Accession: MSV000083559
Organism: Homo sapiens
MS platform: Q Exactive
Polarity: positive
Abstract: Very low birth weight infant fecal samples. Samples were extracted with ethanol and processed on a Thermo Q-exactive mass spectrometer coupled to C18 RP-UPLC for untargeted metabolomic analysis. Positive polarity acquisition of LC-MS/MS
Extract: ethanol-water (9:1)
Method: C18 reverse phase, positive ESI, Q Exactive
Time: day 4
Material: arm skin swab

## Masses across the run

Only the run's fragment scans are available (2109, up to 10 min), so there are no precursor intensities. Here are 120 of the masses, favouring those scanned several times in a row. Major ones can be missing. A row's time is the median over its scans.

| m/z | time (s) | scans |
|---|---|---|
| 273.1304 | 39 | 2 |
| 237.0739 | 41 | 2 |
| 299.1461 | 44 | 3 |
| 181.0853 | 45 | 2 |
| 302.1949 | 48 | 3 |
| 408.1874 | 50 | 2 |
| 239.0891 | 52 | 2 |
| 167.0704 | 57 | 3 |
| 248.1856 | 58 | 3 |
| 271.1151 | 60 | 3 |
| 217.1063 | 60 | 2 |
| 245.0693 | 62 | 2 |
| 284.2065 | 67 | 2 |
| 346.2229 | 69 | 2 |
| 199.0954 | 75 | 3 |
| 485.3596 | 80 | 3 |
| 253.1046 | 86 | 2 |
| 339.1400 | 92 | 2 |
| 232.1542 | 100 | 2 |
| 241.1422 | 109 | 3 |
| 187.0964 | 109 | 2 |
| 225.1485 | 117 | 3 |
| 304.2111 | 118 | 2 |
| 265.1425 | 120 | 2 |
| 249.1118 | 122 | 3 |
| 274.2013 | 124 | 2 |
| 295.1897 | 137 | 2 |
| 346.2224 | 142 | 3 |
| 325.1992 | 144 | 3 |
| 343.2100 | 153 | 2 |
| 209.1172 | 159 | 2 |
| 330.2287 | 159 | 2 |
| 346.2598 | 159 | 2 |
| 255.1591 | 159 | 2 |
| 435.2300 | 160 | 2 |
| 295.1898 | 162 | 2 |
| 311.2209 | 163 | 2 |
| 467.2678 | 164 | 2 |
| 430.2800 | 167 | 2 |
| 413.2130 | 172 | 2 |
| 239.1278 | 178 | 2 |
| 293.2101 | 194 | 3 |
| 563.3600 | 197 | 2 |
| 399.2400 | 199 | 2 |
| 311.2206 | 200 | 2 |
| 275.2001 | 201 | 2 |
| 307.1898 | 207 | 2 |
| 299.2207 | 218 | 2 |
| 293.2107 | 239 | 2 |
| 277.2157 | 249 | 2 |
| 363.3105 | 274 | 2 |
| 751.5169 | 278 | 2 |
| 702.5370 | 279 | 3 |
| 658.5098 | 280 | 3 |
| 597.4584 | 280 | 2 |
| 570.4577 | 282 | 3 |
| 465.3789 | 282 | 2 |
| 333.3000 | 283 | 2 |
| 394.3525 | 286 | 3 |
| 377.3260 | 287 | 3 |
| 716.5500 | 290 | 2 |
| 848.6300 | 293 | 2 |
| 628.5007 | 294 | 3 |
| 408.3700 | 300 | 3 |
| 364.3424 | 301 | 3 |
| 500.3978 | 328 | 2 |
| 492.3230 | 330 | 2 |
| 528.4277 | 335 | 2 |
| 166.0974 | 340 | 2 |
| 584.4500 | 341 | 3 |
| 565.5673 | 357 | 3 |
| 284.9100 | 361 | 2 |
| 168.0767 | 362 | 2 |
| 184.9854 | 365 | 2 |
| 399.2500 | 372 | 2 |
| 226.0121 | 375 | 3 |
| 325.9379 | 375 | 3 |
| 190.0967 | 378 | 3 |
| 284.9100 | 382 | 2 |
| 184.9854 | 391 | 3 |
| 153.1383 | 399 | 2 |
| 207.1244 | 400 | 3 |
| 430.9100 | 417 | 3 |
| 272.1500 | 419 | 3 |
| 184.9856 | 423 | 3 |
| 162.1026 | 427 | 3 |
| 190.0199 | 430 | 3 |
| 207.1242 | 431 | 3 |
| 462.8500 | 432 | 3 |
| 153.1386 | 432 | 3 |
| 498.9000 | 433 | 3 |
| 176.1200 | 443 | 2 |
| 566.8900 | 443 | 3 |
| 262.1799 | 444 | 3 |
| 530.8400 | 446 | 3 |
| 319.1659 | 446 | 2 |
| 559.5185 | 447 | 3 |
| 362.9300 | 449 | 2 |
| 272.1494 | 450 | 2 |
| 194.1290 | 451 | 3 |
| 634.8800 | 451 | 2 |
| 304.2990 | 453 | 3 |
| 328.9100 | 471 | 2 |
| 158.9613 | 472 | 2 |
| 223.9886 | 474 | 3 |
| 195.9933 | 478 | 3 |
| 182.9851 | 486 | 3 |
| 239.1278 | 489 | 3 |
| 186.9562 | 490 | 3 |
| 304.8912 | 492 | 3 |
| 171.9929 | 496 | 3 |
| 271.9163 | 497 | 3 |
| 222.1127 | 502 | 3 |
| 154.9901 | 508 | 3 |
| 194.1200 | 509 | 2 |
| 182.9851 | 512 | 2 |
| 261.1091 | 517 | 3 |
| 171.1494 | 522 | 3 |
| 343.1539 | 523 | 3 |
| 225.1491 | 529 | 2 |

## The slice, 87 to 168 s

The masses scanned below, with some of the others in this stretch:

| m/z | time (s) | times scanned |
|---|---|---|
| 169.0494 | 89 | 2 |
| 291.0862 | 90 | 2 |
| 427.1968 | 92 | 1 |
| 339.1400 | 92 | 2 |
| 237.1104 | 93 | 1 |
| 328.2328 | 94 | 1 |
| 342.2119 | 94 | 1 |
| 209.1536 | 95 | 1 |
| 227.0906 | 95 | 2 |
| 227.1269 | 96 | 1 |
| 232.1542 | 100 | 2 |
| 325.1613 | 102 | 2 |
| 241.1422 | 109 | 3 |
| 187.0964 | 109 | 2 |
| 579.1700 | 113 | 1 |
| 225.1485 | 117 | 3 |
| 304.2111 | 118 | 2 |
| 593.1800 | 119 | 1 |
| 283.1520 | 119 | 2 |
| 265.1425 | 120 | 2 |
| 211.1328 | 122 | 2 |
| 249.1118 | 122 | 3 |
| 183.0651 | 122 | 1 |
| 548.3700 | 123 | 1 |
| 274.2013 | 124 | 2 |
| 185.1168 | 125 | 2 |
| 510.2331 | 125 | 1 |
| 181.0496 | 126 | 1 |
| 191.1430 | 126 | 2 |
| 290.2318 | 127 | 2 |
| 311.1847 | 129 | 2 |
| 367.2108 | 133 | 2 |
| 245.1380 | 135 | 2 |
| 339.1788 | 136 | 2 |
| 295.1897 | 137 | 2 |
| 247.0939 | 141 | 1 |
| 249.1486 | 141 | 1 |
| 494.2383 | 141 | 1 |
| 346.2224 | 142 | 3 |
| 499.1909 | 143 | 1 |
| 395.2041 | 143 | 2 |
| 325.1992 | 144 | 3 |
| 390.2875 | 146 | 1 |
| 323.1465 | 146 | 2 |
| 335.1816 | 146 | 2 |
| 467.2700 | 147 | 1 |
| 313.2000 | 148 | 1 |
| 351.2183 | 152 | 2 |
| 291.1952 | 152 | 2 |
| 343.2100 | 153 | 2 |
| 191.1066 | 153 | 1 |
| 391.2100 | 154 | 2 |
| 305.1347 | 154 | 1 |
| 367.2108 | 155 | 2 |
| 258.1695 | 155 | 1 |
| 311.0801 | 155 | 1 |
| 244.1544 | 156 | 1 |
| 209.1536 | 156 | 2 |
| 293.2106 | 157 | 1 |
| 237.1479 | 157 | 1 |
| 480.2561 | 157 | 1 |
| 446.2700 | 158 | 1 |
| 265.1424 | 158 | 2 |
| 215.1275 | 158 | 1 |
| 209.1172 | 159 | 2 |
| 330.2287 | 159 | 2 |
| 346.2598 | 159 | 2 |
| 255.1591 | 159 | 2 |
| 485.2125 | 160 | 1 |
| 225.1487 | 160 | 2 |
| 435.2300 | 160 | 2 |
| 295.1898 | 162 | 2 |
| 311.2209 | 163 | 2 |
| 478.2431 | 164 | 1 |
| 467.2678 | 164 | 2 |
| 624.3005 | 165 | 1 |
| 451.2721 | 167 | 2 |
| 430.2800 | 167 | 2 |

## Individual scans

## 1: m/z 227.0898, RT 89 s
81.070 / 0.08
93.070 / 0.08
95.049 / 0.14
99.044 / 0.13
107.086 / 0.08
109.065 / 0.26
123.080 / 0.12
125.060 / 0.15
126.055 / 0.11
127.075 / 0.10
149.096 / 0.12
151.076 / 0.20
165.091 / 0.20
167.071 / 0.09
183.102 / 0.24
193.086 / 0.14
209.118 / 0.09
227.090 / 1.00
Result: Ion formula probably C11H15O5+. A better scan would help confirm this.
Assigned peaks:
- m/z 227.090 precursor
- m/z 183.102 C10H15O3+ (loss of CO2)
- m/z 167.071 C9H11O3+ (loss of C2H4O2)
- m/z 165.091 C10H13O2+ (loss of CH2O3)
- m/z 151.076 C9H11O2+ (loss of C2H4O3)
- m/z 149.096 C10H13O+ (loss of CH2O4)
- m/z 127.075 C7H11O2+
- m/z 125.060 C7H9O2+
- m/z 109.065 C7H9O+
- m/z 107.086 C8H11+
- m/z 99.044 C5H7O2+
- m/z 95.049 C6H7O+
- m/z 93.070 C7H9+
- m/z 81.070 C6H9+

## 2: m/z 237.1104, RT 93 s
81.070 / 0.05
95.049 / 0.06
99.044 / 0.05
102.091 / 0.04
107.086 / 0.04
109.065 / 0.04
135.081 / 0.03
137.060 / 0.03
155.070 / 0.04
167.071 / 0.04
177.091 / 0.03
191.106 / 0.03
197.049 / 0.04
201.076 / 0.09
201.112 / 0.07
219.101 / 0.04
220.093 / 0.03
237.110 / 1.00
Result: C11H18NaO4+; most likely C11H18O4 as [M+Na]+. No structure assigned.
Assigned peaks:
- m/z 237.110 precursor
- m/z 219.101 C11H16NaO3+ (loss of H2O)
- m/z 201.112 C10H17O4+ (loss of CHNa)
- m/z 177.091 C11H13O2+
- m/z 167.071 C9H11O3+
- m/z 155.070 C8H11O3+ (loss of C3H7NaO)
- m/z 137.060 C8H9O2+
- m/z 135.081 C9H11O+
- m/z 109.065 C7H9O+
- m/z 107.086 C8H11+
- m/z 99.044 C5H7O2+
- m/z 95.049 C6H7O+
- m/z 81.070 C6H9+

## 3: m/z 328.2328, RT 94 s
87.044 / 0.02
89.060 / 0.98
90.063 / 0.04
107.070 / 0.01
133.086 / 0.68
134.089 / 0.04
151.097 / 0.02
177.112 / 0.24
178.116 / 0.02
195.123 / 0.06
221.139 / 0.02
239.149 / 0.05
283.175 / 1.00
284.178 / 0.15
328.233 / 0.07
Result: Tentatively CCOCCOCCOCCOCCOCCOCCO (C14H30O7, [M+NH4]+).
Assigned peaks:
- m/z 328.233 precursor
- m/z 283.175 C12H27O7+ (loss of C2H7N)
- m/z 239.149 C10H23O6+ (loss of C4H11NO)
- m/z 195.123 C8H19O5+
- m/z 177.112 C8H17O4+
- m/z 133.086 C6H13O3+
- m/z 89.060 C4H9O2+
Possible structures for C14H30O7 [M+NH4]+ (probability):
- 63% CCOCCOCCOCCOCCOCCOCCO
- 37% something else

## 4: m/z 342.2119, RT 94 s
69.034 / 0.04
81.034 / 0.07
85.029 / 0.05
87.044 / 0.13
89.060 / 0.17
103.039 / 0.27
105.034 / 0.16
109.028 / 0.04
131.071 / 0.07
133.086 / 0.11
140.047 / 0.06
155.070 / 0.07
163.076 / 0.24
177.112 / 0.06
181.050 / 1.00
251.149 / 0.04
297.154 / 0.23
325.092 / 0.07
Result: Ion formula probably C14H32NO8+.
Assigned peaks:
- m/z 297.154 C12H25O8+ (loss of C2H7N)
- m/z 251.149 C11H23O6+ (loss of C3H9NO2)
- m/z 181.050 C9H9O4+
- m/z 177.112 C8H17O4+
- m/z 163.076 C10H11O2+
- m/z 155.070 C8H11O3+
- m/z 133.086 C6H13O3+
- m/z 131.071 C6H11O3+
- m/z 109.028 C6H5O2+
- m/z 105.034 C7H5O+
- m/z 103.039 C4H7O3+
- m/z 89.060 C4H9O2+
- m/z 87.044 C4H7O2+
- m/z 85.029 C4H5O2+
- m/z 81.034 C5H5O+
- m/z 69.034 C4H5O+

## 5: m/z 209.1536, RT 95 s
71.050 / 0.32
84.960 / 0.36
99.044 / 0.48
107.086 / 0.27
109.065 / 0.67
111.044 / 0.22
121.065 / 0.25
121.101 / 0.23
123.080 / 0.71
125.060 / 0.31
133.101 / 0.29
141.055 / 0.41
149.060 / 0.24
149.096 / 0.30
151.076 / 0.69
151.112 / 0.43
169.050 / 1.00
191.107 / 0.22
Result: Composition C13H21O2+; not identified further.
Assigned peaks:
- m/z 151.112 C10H15O+ (loss of C3H6O)
- m/z 151.076 C9H11O2+ (loss of C4H10)
- m/z 149.096 C10H13O+ (loss of C3H8O)
- m/z 133.101 C10H13+ (loss of C3H8O2)
- m/z 125.060 C7H9O2+ (loss of C6H12)
- m/z 121.065 C8H9O+ (loss of C5H12O)
- m/z 111.044 C6H7O2+ (loss of C7H14)
- m/z 109.065 C7H9O+
- m/z 107.086 C8H11+
- m/z 99.044 C5H7O2+
- m/z 71.050 C4H7O+

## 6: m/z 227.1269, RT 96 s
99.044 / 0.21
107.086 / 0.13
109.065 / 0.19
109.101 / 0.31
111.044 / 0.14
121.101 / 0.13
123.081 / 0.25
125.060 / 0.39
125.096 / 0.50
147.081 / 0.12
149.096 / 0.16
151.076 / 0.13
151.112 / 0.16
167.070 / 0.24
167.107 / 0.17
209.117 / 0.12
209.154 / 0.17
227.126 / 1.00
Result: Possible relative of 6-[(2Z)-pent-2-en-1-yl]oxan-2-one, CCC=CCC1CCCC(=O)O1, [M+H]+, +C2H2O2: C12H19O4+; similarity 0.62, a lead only. Formula candidates: C12H19O4+ 0.90. Assuming C12H19O4+: peaks explained: 209.117 C12H17O3+, 167.107 C10H15O2+, 167.070 C9H11O3+, 151.112 C10H15O+, 151.076 C9H11O2+, 149.096 C10H13O+, 147.081 C10H11O+, 125.060 C7H9O2+, 111.044 C6H7O2+, 109.101 C8H13+, 109.065 C7H9O+, 107.086 C8H11+, 99.044 C5H7O2+. Neutral losses: H2O to 209.117, C2H4O2 to 167.107.

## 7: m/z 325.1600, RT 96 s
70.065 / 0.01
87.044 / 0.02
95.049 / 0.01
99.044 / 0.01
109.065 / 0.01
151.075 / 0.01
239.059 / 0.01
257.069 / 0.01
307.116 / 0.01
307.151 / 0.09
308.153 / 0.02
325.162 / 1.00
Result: C15H26NaO6+; most likely C15H26O6 as [M+Na]+. No structure assigned.
Assigned peaks:
- m/z 325.162 precursor
- m/z 307.151 C15H24NaO5+ (loss of H2O)
- m/z 151.075 C9H11O2+
- m/z 109.065 C7H9O+
- m/z 99.044 C5H7O2+
- m/z 95.049 C6H7O+
- m/z 87.044 C4H7O2+

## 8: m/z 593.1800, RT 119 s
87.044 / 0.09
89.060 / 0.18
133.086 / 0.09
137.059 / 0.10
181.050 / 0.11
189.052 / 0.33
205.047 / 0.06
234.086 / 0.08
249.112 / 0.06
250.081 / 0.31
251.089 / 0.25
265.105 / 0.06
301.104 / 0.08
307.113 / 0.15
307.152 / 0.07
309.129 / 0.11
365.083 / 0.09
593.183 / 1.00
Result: C26H34NaO14+; most likely C26H34O14 as [M+Na]+. No structure assigned.
Assigned peaks:
- m/z 593.183 precursor
- m/z 365.083 C15H18NaO9+
- m/z 301.104 C15H18NaO5+
- m/z 265.105 C12H18NaO5+
- m/z 251.089 C11H16NaO5+
- m/z 250.081 C11H15NaO5+•
- m/z 249.112 C14H17O4+
- m/z 234.086 C11H15NaO4+•
- m/z 205.047 C9H10NaO4+
- m/z 189.052 C9H10NaO3+
- m/z 181.050 C9H9O4+
- m/z 137.059 C8H9O2+
- m/z 133.086 C6H13O3+
- m/z 89.060 C4H9O2+
- m/z 87.044 C4H7O2+
Possible structures for C26H34O14 [M+Na]+ (probability):
- 13% COc1cc(C(=O)OCC2OC(Oc3c(OC)cc(CC(O)CO)cc3OC)C(O)C(O)C2O)cc(OC)c1O (in silico)
- 87% something else

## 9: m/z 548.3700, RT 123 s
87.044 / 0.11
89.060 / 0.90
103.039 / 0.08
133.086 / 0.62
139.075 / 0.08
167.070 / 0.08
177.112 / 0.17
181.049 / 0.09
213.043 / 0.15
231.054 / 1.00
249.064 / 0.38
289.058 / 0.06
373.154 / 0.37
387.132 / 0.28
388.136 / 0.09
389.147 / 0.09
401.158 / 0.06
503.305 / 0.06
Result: Ion formula probably C28H55NO7P+.

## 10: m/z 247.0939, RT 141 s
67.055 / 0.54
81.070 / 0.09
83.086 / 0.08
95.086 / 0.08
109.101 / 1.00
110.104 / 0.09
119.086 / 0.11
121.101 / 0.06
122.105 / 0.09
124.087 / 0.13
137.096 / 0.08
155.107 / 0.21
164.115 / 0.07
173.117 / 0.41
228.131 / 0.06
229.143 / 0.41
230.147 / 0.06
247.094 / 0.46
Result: C12H16NaO4+; most likely C12H16O4 as [M+Na]+. No structure assigned.
Assigned peaks:
- m/z 247.094 precursor
- m/z 155.107 C9H15O2+ (loss of C3HNaO2)
- m/z 137.096 C9H13O+
- m/z 119.086 C9H11+
- m/z 109.101 C8H13+
- m/z 95.086 C7H11+
- m/z 83.086 C6H11+
- m/z 81.070 C6H9+
- m/z 67.055 C5H7+

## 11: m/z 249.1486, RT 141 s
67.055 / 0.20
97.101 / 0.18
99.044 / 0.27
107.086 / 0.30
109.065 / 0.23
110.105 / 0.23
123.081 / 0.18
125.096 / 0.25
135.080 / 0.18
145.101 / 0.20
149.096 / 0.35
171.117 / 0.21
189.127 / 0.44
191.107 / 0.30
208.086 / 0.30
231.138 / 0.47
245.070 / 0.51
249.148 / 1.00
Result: Composition C15H21O3+; not identified further.
Assigned peaks:
- m/z 249.148 precursor
- m/z 231.138 C15H19O2+ (loss of H2O)
- m/z 191.107 C12H15O2+ (loss of C3H6O)
- m/z 189.127 C13H17O+ (loss of C2H4O2)
- m/z 171.117 C13H15+ (loss of C2H6O3)
- m/z 149.096 C10H13O+
- m/z 145.101 C11H13+
- m/z 135.080 C9H11O+
- m/z 109.065 C7H9O+
- m/z 107.086 C8H11+
- m/z 99.044 C5H7O2+
- m/z 97.101 C7H13+
- m/z 67.055 C5H7+

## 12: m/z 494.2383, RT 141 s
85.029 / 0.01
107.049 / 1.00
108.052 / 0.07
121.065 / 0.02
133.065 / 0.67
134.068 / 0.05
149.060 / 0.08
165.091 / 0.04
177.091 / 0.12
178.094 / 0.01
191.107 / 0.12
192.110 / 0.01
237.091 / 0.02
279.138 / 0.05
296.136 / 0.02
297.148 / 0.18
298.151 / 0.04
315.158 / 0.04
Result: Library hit: 1,7-bis(4-hydroxyphenyl)-5-[(2R,3R,4S,5S,6R)-3,4,5-trihydroxy-6-(hydroxymethyl)oxan-2-yl]oxyheptan-3-one; C25H32O9; [M+NH4]+; O=C(CCc1ccc(O)cc1)CC(CCc1ccc(O)cc1)OC1OC(CO)C(O)C(O)C1O. Isomers are not excluded.
Assigned peaks:
- m/z 315.158 C19H23O4+
- m/z 297.148 C19H21O3+
- m/z 191.107 C12H15O2+
- m/z 177.091 C11H13O2+
- m/z 165.091 C10H13O2+
- m/z 149.060 C9H9O2+
- m/z 133.065 C9H9O+
- m/z 121.065 C8H9O+
- m/z 107.049 C7H7O+
- m/z 85.029 C4H5O2+

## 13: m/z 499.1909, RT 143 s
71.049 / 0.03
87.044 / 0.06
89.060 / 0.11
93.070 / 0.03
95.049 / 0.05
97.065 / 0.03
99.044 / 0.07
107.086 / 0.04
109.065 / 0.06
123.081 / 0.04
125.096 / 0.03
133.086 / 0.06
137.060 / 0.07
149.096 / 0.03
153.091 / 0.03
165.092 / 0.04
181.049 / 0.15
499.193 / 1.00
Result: Comes out with scan 12, and the two masses fit one molecule, C25H32O9, as [M+NH4]+ there and [M+Na]+ here. The ion is then C25H32NaO9+.
Assigned peaks:
- m/z 499.193 precursor
- m/z 181.049 C9H9O4+
- m/z 165.092 C10H13O2+
- m/z 153.091 C9H13O2+
- m/z 149.096 C10H13O+
- m/z 137.060 C8H9O2+
- m/z 133.086 C6H13O3+
- m/z 109.065 C7H9O+
- m/z 107.086 C8H11+
- m/z 99.044 C5H7O2+
- m/z 97.065 C6H9O+
- m/z 95.049 C6H7O+
- m/z 93.070 C7H9+
- m/z 89.060 C4H9O2+
- m/z 87.044 C4H7O2+
- m/z 71.049 C4H7O+

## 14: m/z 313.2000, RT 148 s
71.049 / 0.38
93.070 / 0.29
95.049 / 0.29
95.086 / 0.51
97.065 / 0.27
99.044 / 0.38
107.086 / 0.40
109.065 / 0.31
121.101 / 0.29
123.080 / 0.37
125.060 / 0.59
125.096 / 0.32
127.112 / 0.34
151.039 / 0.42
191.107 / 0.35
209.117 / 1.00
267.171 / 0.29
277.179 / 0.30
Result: Composition C17H29O5+; not identified further. This ion alone may not settle the call.
Assigned peaks:
- m/z 277.179 C17H25O3+ (loss of 2 H2O)
- m/z 209.117 C12H17O3+
- m/z 151.039 C8H7O3+
- m/z 127.112 C8H15O+
- m/z 125.060 C7H9O2+
- m/z 109.065 C7H9O+
- m/z 107.086 C8H11+
- m/z 99.044 C5H7O2+
- m/z 97.065 C6H9O+
- m/z 95.086 C7H11+
- m/z 95.049 C6H7O+
- m/z 93.070 C7H9+
- m/z 71.049 C4H7O+

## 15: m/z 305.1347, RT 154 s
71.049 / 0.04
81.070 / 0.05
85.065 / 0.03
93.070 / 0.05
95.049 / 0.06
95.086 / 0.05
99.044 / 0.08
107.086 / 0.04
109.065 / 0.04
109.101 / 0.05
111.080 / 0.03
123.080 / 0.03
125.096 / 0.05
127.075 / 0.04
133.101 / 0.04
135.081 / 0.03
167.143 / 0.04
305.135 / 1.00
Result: C15H22NaO5+; most likely C15H22O5 as [M+Na]+. No structure assigned.
Assigned peaks:
- m/z 305.135 precursor
- m/z 167.143 C11H19O+
- m/z 135.081 C9H11O+
- m/z 133.101 C10H13+
- m/z 127.075 C7H11O2+
- m/z 111.080 C7H11O+
- m/z 109.101 C8H13+
- m/z 109.065 C7H9O+
- m/z 107.086 C8H11+
- m/z 99.044 C5H7O2+
- m/z 95.086 C7H11+
- m/z 95.049 C6H7O+
- m/z 93.070 C7H9+
- m/z 85.065 C5H9O+
- m/z 81.070 C6H9+
- m/z 71.049 C4H7O+

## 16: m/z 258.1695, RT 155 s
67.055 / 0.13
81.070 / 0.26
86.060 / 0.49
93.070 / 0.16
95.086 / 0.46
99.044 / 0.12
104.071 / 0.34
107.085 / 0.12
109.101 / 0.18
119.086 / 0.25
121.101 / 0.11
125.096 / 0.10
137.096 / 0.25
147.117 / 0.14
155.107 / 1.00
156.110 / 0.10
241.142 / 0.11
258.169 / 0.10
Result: Composition C13H24NO4+; not identified further.
Assigned peaks:
- m/z 258.169 precursor
- m/z 241.142 C13H21O4+ (loss of NH3)
- m/z 155.107 C9H15O2+
- m/z 147.117 C11H15+
- m/z 137.096 C9H13O+
- m/z 119.086 C9H11+
- m/z 109.101 C8H13+
- m/z 107.085 C8H11+
- m/z 104.071 C4H10NO2+
- m/z 99.044 C5H7O2+
- m/z 95.086 C7H11+
- m/z 93.070 C7H9+
- m/z 86.060 C4H8NO+
- m/z 81.070 C6H9+
- m/z 67.055 C5H7+

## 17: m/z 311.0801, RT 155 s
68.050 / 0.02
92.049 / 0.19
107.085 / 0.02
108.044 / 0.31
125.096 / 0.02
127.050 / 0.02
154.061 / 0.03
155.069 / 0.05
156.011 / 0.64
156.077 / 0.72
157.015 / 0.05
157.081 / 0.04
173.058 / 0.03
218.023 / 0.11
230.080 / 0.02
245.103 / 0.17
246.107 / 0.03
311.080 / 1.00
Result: [M+H]+, C12H14N4O4S, COc1cc(NS(=O)(=O)c2ccc(N)cc2)nc(OC)n1, Sulfadimethoxine [level 2] The isomer Sulfadoxine (COc1ncnc(NS(=O)(=O)c2ccc(N)cc2)c1OC) fits about as well.
Assigned peaks:
- m/z 311.080 precursor
- m/z 245.103 C12H13N4O2+ (loss of H2O2S)
- m/z 218.023 C6H8N3O4S+ (loss of C6H7N)
- m/z 156.077 C6H10N3O2+
- m/z 156.011 C6H6NO2S+
- m/z 154.061 C6H8N3O2+
- m/z 127.050 C5H7N2O2+
- m/z 108.044 C6H6NO+
- m/z 92.049 C6H6N+

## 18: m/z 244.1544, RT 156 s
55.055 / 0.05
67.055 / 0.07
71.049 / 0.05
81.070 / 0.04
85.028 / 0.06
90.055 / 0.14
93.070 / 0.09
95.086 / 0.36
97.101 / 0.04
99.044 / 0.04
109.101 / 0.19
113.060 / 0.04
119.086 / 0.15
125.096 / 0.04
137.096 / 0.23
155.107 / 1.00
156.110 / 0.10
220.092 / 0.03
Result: Composition C12H22NO4+; not identified further.
Assigned peaks:
- m/z 155.107 C9H15O2+ (loss of C3H7NO2)
- m/z 137.096 C9H13O+
- m/z 119.086 C9H11+
- m/z 113.060 C6H9O2+
- m/z 109.101 C8H13+
- m/z 99.044 C5H7O2+
- m/z 97.101 C7H13+
- m/z 95.086 C7H11+
- m/z 93.070 C7H9+
- m/z 90.055 C3H8NO2+
- m/z 85.028 C4H5O2+
- m/z 81.070 C6H9+
- m/z 71.049 C4H7O+
- m/z 67.055 C5H7+
- m/z 55.055 C4H7+

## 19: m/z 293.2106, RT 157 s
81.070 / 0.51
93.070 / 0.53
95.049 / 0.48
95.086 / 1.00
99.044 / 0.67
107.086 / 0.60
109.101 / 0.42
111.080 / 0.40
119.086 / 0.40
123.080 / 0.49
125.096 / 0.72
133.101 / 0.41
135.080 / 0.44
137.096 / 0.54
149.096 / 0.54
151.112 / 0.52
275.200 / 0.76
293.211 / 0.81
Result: Composition C18H29O3+; not identified further.
Assigned peaks:
- m/z 293.211 precursor
- m/z 275.200 C18H27O2+ (loss of H2O)
- m/z 151.112 C10H15O+
- m/z 149.096 C10H13O+
- m/z 137.096 C9H13O+
- m/z 135.080 C9H11O+
- m/z 133.101 C10H13+
- m/z 119.086 C9H11+
- m/z 111.080 C7H11O+
- m/z 109.101 C8H13+
- m/z 107.086 C8H11+
- m/z 99.044 C5H7O2+
- m/z 95.086 C7H11+
- m/z 95.049 C6H7O+
- m/z 93.070 C7H9+
- m/z 81.070 C6H9+

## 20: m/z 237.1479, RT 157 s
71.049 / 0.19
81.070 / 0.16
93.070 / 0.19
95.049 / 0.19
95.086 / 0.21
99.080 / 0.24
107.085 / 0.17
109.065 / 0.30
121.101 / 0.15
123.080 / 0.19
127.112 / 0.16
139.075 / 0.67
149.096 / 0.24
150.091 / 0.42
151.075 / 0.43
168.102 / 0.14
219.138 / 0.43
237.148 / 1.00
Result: Composition C14H21O3+; not identified further.
Assigned peaks:
- m/z 237.148 precursor
- m/z 219.138 C14H19O2+ (loss of H2O)
- m/z 151.075 C9H11O2+ (loss of C5H10O)
- m/z 149.096 C10H13O+ (loss of C4H8O2)
- m/z 139.075 C8H11O2+ (loss of C6H10O)
- m/z 127.112 C8H15O+
- m/z 109.065 C7H9O+
- m/z 107.085 C8H11+
- m/z 99.080 C6H11O+
- m/z 95.086 C7H11+
- m/z 95.049 C6H7O+
- m/z 93.070 C7H9+
- m/z 81.070 C6H9+
- m/z 71.049 C4H7O+

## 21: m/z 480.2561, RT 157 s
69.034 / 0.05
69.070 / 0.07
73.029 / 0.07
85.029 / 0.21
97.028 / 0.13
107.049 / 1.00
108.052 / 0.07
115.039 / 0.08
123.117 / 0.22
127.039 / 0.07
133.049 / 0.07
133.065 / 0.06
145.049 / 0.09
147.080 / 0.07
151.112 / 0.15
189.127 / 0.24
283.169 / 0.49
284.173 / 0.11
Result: Tentative: 2-[1,7-bis(4-hydroxyphenyl)heptan-3-yloxy]-6-(hydroxymethyl)oxane-3,4,5-triol (C25H34O8, [M+NH4]+), OCC1OC(OC(CCCCc2ccc(O)cc2)CCc2ccc(O)cc2)C(O)C(O)C1O, or a close isomer.
Assigned peaks:
- m/z 283.169 C19H23O2+
- m/z 189.127 C13H17O+
- m/z 147.080 C10H11O+
- m/z 145.049 C6H9O4+
- m/z 133.065 C9H9O+
- m/z 127.039 C6H7O3+
- m/z 107.049 C7H7O+
- m/z 97.028 C5H5O2+
- m/z 85.029 C4H5O2+
- m/z 69.034 C4H5O+

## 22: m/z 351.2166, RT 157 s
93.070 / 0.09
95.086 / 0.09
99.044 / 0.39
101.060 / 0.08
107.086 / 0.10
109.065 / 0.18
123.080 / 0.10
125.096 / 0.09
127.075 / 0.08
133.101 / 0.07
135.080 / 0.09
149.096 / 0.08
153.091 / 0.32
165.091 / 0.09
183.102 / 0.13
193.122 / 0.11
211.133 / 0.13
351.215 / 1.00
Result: C20H31O5+; most likely C20H30O5 as [M+H]+. No structure assigned.
Assigned peaks:
- m/z 351.215 precursor
- m/z 211.133 C12H19O3+
- m/z 193.122 C12H17O2+
- m/z 183.102 C10H15O3+
- m/z 165.091 C10H13O2+
- m/z 153.091 C9H13O2+
- m/z 149.096 C10H13O+
- m/z 135.080 C9H11O+
- m/z 133.101 C10H13+
- m/z 127.075 C7H11O2+
- m/z 109.065 C7H9O+
- m/z 107.086 C8H11+
- m/z 101.060 C5H9O2+
- m/z 99.044 C5H7O2+
- m/z 95.086 C7H11+
- m/z 93.070 C7H9+

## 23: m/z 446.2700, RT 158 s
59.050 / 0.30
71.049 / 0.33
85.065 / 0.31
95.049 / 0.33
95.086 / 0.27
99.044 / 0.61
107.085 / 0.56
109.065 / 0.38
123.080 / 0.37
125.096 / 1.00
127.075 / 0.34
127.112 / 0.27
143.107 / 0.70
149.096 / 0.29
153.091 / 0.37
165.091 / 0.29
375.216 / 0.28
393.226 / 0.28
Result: C22H40NO8+; most likely C22H36O8 as [M+NH4]+. No structure assigned.
Assigned peaks:
- m/z 393.226 C22H33O6+ (loss of 2 H2O + NH3)
- m/z 375.216 C22H31O5+
- m/z 165.091 C10H13O2+
- m/z 153.091 C9H13O2+
- m/z 149.096 C10H13O+
- m/z 143.107 C8H15O2+
- m/z 127.112 C8H15O+
- m/z 127.075 C7H11O2+
- m/z 109.065 C7H9O+
- m/z 107.085 C8H11+
- m/z 99.044 C5H7O2+
- m/z 95.086 C7H11+
- m/z 95.049 C6H7O+
- m/z 85.065 C5H9O+
- m/z 71.049 C4H7O+
- m/z 59.050 C3H7O+
Possible structures for C22H36O8 [M+NH4]+ (probability):
- 11% CC1(C)OCC(C2OC(C)(C)OC2C=CC2OC(C)(C)OC2C2COC(C)(C)O2)O1
- 3% CCOC(=O)CC1OC2CC3OC4COC(C)(C)OC4CCC3OC2(C)CC1(C)O
- 86% something else

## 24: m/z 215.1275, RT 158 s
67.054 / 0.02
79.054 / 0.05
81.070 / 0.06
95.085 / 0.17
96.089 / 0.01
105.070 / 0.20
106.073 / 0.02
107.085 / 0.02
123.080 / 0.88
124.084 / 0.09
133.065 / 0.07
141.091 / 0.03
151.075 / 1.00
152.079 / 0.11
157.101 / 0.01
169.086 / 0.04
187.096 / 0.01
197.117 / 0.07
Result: C11H19O4+; most likely C11H18O4 as [M+H]+. No structure assigned.
Assigned peaks:
- m/z 197.117 C11H17O3+ (loss of H2O)
- m/z 169.086 C9H13O3+ (loss of C2H6O)
- m/z 151.075 C9H11O2+
- m/z 133.065 C9H9O+
- m/z 105.070 C8H9+
- m/z 95.085 C7H11+
- m/z 81.070 C6H9+
- m/z 79.054 C6H7+
Possible structures for C11H18O4 [M+H]+ (probability):
- 11% COC(=O)CCC=CCCCC(=O)OC (in silico)
- 9% dimethyl 2-(4-methylpent-4-enyl)propanedioate, C=C(C)CCCC(C(=O)OC)C(=O)OC
- 4% dimethyl (Z)-3-methyloct-2-enedioate, COC(=O)C=C(C)CCCCC(=O)OC
- 76% something else

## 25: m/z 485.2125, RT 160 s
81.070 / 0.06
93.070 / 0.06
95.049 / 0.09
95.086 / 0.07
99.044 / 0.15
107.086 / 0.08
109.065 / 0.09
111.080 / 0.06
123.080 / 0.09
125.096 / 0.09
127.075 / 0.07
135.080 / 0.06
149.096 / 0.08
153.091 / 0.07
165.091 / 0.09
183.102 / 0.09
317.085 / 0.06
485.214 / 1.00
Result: Elutes with scan 21, and the two masses fit one molecule, C25H34O8, as [M+NH4]+ there and [M+Na]+ here. From this scan alone: Ion formula probably C22H33N2O10+. This ion alone may not settle the call.
Assigned peaks:
- m/z 485.214 precursor
- m/z 317.085 C13H17O9+
- m/z 183.102 C10H15O3+
- m/z 165.091 C10H13O2+
- m/z 153.091 C9H13O2+
- m/z 149.096 C10H13O+
- m/z 135.080 C9H11O+
- m/z 127.075 C7H11O2+
- m/z 111.080 C7H11O+
- m/z 109.065 C7H9O+
- m/z 107.086 C8H11+
- m/z 99.044 C5H7O2+
- m/z 95.086 C7H11+
- m/z 95.049 C6H7O+
- m/z 93.070 C7H9+
- m/z 81.070 C6H9+

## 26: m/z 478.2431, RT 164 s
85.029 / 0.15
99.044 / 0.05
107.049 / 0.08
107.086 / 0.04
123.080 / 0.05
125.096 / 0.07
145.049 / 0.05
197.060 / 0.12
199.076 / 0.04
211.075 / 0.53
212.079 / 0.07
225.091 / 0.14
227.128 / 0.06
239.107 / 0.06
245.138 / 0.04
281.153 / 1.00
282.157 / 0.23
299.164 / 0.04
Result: C25H36NO8+; most likely C25H32O8 as [M+NH4]+. No structure assigned.
Assigned peaks:
- m/z 299.164 C19H23O3+
- m/z 281.153 C19H21O2+
- m/z 245.138 C12H21O5+
- m/z 239.107 C16H15O2+
- m/z 227.128 C12H19O4+
- m/z 225.091 C15H13O2+
- m/z 211.075 C14H11O2+
- m/z 199.076 C13H11O2+
- m/z 197.060 C13H9O2+
- m/z 145.049 C6H9O4+
- m/z 107.086 C8H11+
- m/z 107.049 C7H7O+
- m/z 99.044 C5H7O2+
- m/z 85.029 C4H5O2+

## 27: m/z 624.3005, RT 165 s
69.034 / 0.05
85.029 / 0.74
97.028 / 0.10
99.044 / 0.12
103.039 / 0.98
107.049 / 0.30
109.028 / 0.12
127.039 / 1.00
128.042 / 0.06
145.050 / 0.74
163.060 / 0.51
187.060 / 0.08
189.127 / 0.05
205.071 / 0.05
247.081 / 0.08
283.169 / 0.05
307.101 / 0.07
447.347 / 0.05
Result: C31H46NO12+; most likely C31H42O12 as [M+NH4]+. No structure assigned.
Assigned peaks:
- m/z 307.101 C12H19O9+
- m/z 283.169 C19H23O2+
- m/z 247.081 C10H15O7+
- m/z 205.071 C8H13O6+
- m/z 189.127 C13H17O+
- m/z 187.060 C8H11O5+
- m/z 163.060 C6H11O5+
- m/z 145.050 C6H9O4+
- m/z 127.039 C6H7O3+
- m/z 109.028 C6H5O2+
- m/z 107.049 C7H7O+
- m/z 103.039 C4H7O3+
- m/z 99.044 C5H7O2+
- m/z 97.028 C5H5O2+
- m/z 85.029 C4H5O2+
- m/z 69.034 C4H5O+
Possible structures for C31H42O12 [M+NH4]+ (probability):
- 15% CC(O)(CC(=O)O)CC(=O)OCC1OC(OC(CCCCc2ccc(O)cc2)CCc2ccc(O)cc2)C(O)C(O)C1O (in silico)
- 85% something else

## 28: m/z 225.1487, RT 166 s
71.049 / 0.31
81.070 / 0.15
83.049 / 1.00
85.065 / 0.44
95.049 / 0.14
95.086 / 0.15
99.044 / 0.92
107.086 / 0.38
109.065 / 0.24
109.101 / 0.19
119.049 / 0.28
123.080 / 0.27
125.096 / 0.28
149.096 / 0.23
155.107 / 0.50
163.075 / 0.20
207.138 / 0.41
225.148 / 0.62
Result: Composition C13H21O3+; not identified further.
Assigned peaks:
- m/z 225.148 precursor
- m/z 207.138 C13H19O2+ (loss of H2O)
- m/z 163.075 C10H11O2+
- m/z 155.107 C9H15O2+ (loss of C4H6O)
- m/z 149.096 C10H13O+ (loss of C3H8O2)
- m/z 119.049 C8H7O+
- m/z 109.101 C8H13+
- m/z 109.065 C7H9O+
- m/z 107.086 C8H11+
- m/z 99.044 C5H7O2+
- m/z 95.086 C7H11+
- m/z 95.049 C6H7O+
- m/z 85.065 C5H9O+
- m/z 83.049 C5H7O+
- m/z 81.070 C6H9+
- m/z 71.049 C4H7O+

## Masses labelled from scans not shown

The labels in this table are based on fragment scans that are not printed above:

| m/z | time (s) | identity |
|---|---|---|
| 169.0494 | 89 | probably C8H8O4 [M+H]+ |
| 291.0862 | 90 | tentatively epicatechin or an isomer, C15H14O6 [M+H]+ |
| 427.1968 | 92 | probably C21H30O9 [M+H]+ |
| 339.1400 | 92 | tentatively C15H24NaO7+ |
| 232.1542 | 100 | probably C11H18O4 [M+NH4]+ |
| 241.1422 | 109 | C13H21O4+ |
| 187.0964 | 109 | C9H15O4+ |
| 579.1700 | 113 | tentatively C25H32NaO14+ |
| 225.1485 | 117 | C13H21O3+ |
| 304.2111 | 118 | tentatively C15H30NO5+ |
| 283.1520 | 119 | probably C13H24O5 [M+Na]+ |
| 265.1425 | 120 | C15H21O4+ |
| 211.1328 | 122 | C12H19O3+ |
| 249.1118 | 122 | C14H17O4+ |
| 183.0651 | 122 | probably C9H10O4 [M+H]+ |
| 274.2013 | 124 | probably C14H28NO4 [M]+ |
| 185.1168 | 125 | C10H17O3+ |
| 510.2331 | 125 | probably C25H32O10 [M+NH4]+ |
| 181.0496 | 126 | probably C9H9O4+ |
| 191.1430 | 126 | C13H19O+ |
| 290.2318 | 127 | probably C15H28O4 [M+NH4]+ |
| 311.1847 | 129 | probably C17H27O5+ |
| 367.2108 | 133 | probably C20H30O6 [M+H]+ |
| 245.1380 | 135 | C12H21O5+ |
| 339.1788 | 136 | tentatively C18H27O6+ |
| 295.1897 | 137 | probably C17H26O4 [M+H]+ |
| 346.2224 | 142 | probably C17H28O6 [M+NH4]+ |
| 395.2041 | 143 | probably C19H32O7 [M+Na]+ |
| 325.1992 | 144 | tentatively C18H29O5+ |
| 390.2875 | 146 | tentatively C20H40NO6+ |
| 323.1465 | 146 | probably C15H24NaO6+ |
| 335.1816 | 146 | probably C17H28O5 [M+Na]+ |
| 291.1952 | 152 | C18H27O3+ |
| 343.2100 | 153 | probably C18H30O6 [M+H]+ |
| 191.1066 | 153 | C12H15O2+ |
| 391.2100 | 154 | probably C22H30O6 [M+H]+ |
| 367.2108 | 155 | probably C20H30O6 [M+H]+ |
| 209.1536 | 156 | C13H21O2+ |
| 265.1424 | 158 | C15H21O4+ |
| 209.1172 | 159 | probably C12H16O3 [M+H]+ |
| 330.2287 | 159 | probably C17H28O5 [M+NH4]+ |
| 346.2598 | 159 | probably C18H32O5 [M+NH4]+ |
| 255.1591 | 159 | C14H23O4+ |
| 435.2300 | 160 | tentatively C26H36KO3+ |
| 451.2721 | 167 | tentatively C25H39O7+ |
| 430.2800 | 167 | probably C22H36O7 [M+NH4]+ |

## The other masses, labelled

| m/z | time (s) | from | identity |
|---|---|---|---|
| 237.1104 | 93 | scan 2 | probably C11H18O4 [M+Na]+ |
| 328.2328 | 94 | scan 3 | tentatively CCOCCOCCOCCOCCOCCOCCO, C14H30O7 [M+NH4]+, usually a lab contaminant |
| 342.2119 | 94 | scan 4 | tentatively C14H32NO8+ |
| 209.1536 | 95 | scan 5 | C13H21O2+ |
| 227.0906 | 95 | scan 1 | tentatively C11H15O5+ |
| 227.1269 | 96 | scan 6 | unlabelled |
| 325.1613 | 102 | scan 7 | probably C15H26O6 [M+Na]+ |
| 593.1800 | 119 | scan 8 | probably C26H34O14 [M+Na]+ |
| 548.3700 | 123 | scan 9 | tentatively C28H55NO7P+ |
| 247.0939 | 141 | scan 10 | probably C12H16O4 [M+Na]+ |
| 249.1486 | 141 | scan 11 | C15H21O3+ |
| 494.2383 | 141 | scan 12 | putatively 1,7-bis(4-hydroxyphenyl)-5-[(2R,3R,4S,5S,6R)-3,4,5-trihydroxy-6-(hydroxymethyl)oxan-2-yl]oxyheptan-3-one or an isomer, C25H32O9 [M+NH4]+ |
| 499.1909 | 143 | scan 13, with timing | probably [M+Na]+ of the molecule that gives 494.2383 (C25H32O9) |
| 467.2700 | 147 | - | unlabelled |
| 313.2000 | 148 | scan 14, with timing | probably [M+H]+ of the molecule that gives 335.1816 (C17H28O5) |
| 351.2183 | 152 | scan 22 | probably C20H30O5 [M+H]+ |
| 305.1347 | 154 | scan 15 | probably C15H22O5 [M+Na]+ |
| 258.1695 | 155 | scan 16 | C13H24NO4+ |
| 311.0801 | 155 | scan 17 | putatively Sulfadimethoxine or an isomer, C12H14N4O4S [M+H]+, often an added standard |
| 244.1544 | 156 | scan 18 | C12H22NO4+ |
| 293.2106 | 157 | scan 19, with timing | probably [M+H-2H2O]+ of the molecule that gives 346.2598 (C18H32O5) |
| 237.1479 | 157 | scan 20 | C14H21O3+ |
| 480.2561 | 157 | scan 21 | tentatively 2-[1,7-bis(4-hydroxyphenyl)heptan-3-yloxy]-6-(hydroxymethyl)oxane-3,4,5-triol or an isomer, C25H34O8 [M+NH4]+ |
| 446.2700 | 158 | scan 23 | probably C22H36O8 [M+NH4]+ |
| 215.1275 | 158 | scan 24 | probably C11H18O4 [M+H]+ |
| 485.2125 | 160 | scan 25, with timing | tentatively C22H33N2O10+, though it may just be [M+Na]+ of the molecule that gives 480.2561 (C25H34O8) |
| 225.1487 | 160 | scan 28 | C13H21O3+ |
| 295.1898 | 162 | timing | probably [M+H-H2O]+ of the molecule that gives 330.2287 (C17H28O5) |
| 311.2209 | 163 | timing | probably [M+H-H2O]+ of the molecule that gives 346.2598 (C18H32O5) |
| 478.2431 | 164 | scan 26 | probably C25H32O8 [M+NH4]+ |
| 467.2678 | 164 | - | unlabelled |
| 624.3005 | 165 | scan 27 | probably C31H42O12 [M+NH4]+ |

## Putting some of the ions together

- At 141 s, 2 masses probably come from one molecule, putatively 1,7-bis(4-hydroxyphenyl)-5-[(2R,3R,4S,5S,6R)-3,4,5-trihydroxy-6-(hydroxymethyl)oxan-2-yl]oxyheptan-3-one or an isomer (C25H32O9): 494.2383 [M+NH4]+ and 499.1909 [M+Na]+.
- At 146 s, 2 masses probably come from one molecule, C17H28O5: 335.1816 [M+Na]+ and 313.2000 [M+H]+.
- At 159 s, 2 masses probably come from one molecule, C17H28O5: 330.2287 [M+NH4]+ and 295.1898 [M+H-H2O]+.
- At 159 s, 3 masses probably come from one molecule, C18H32O5: 346.2598 [M+NH4]+, 311.2209 [M+H-H2O]+ and 293.2106 [M+H-2H2O]+.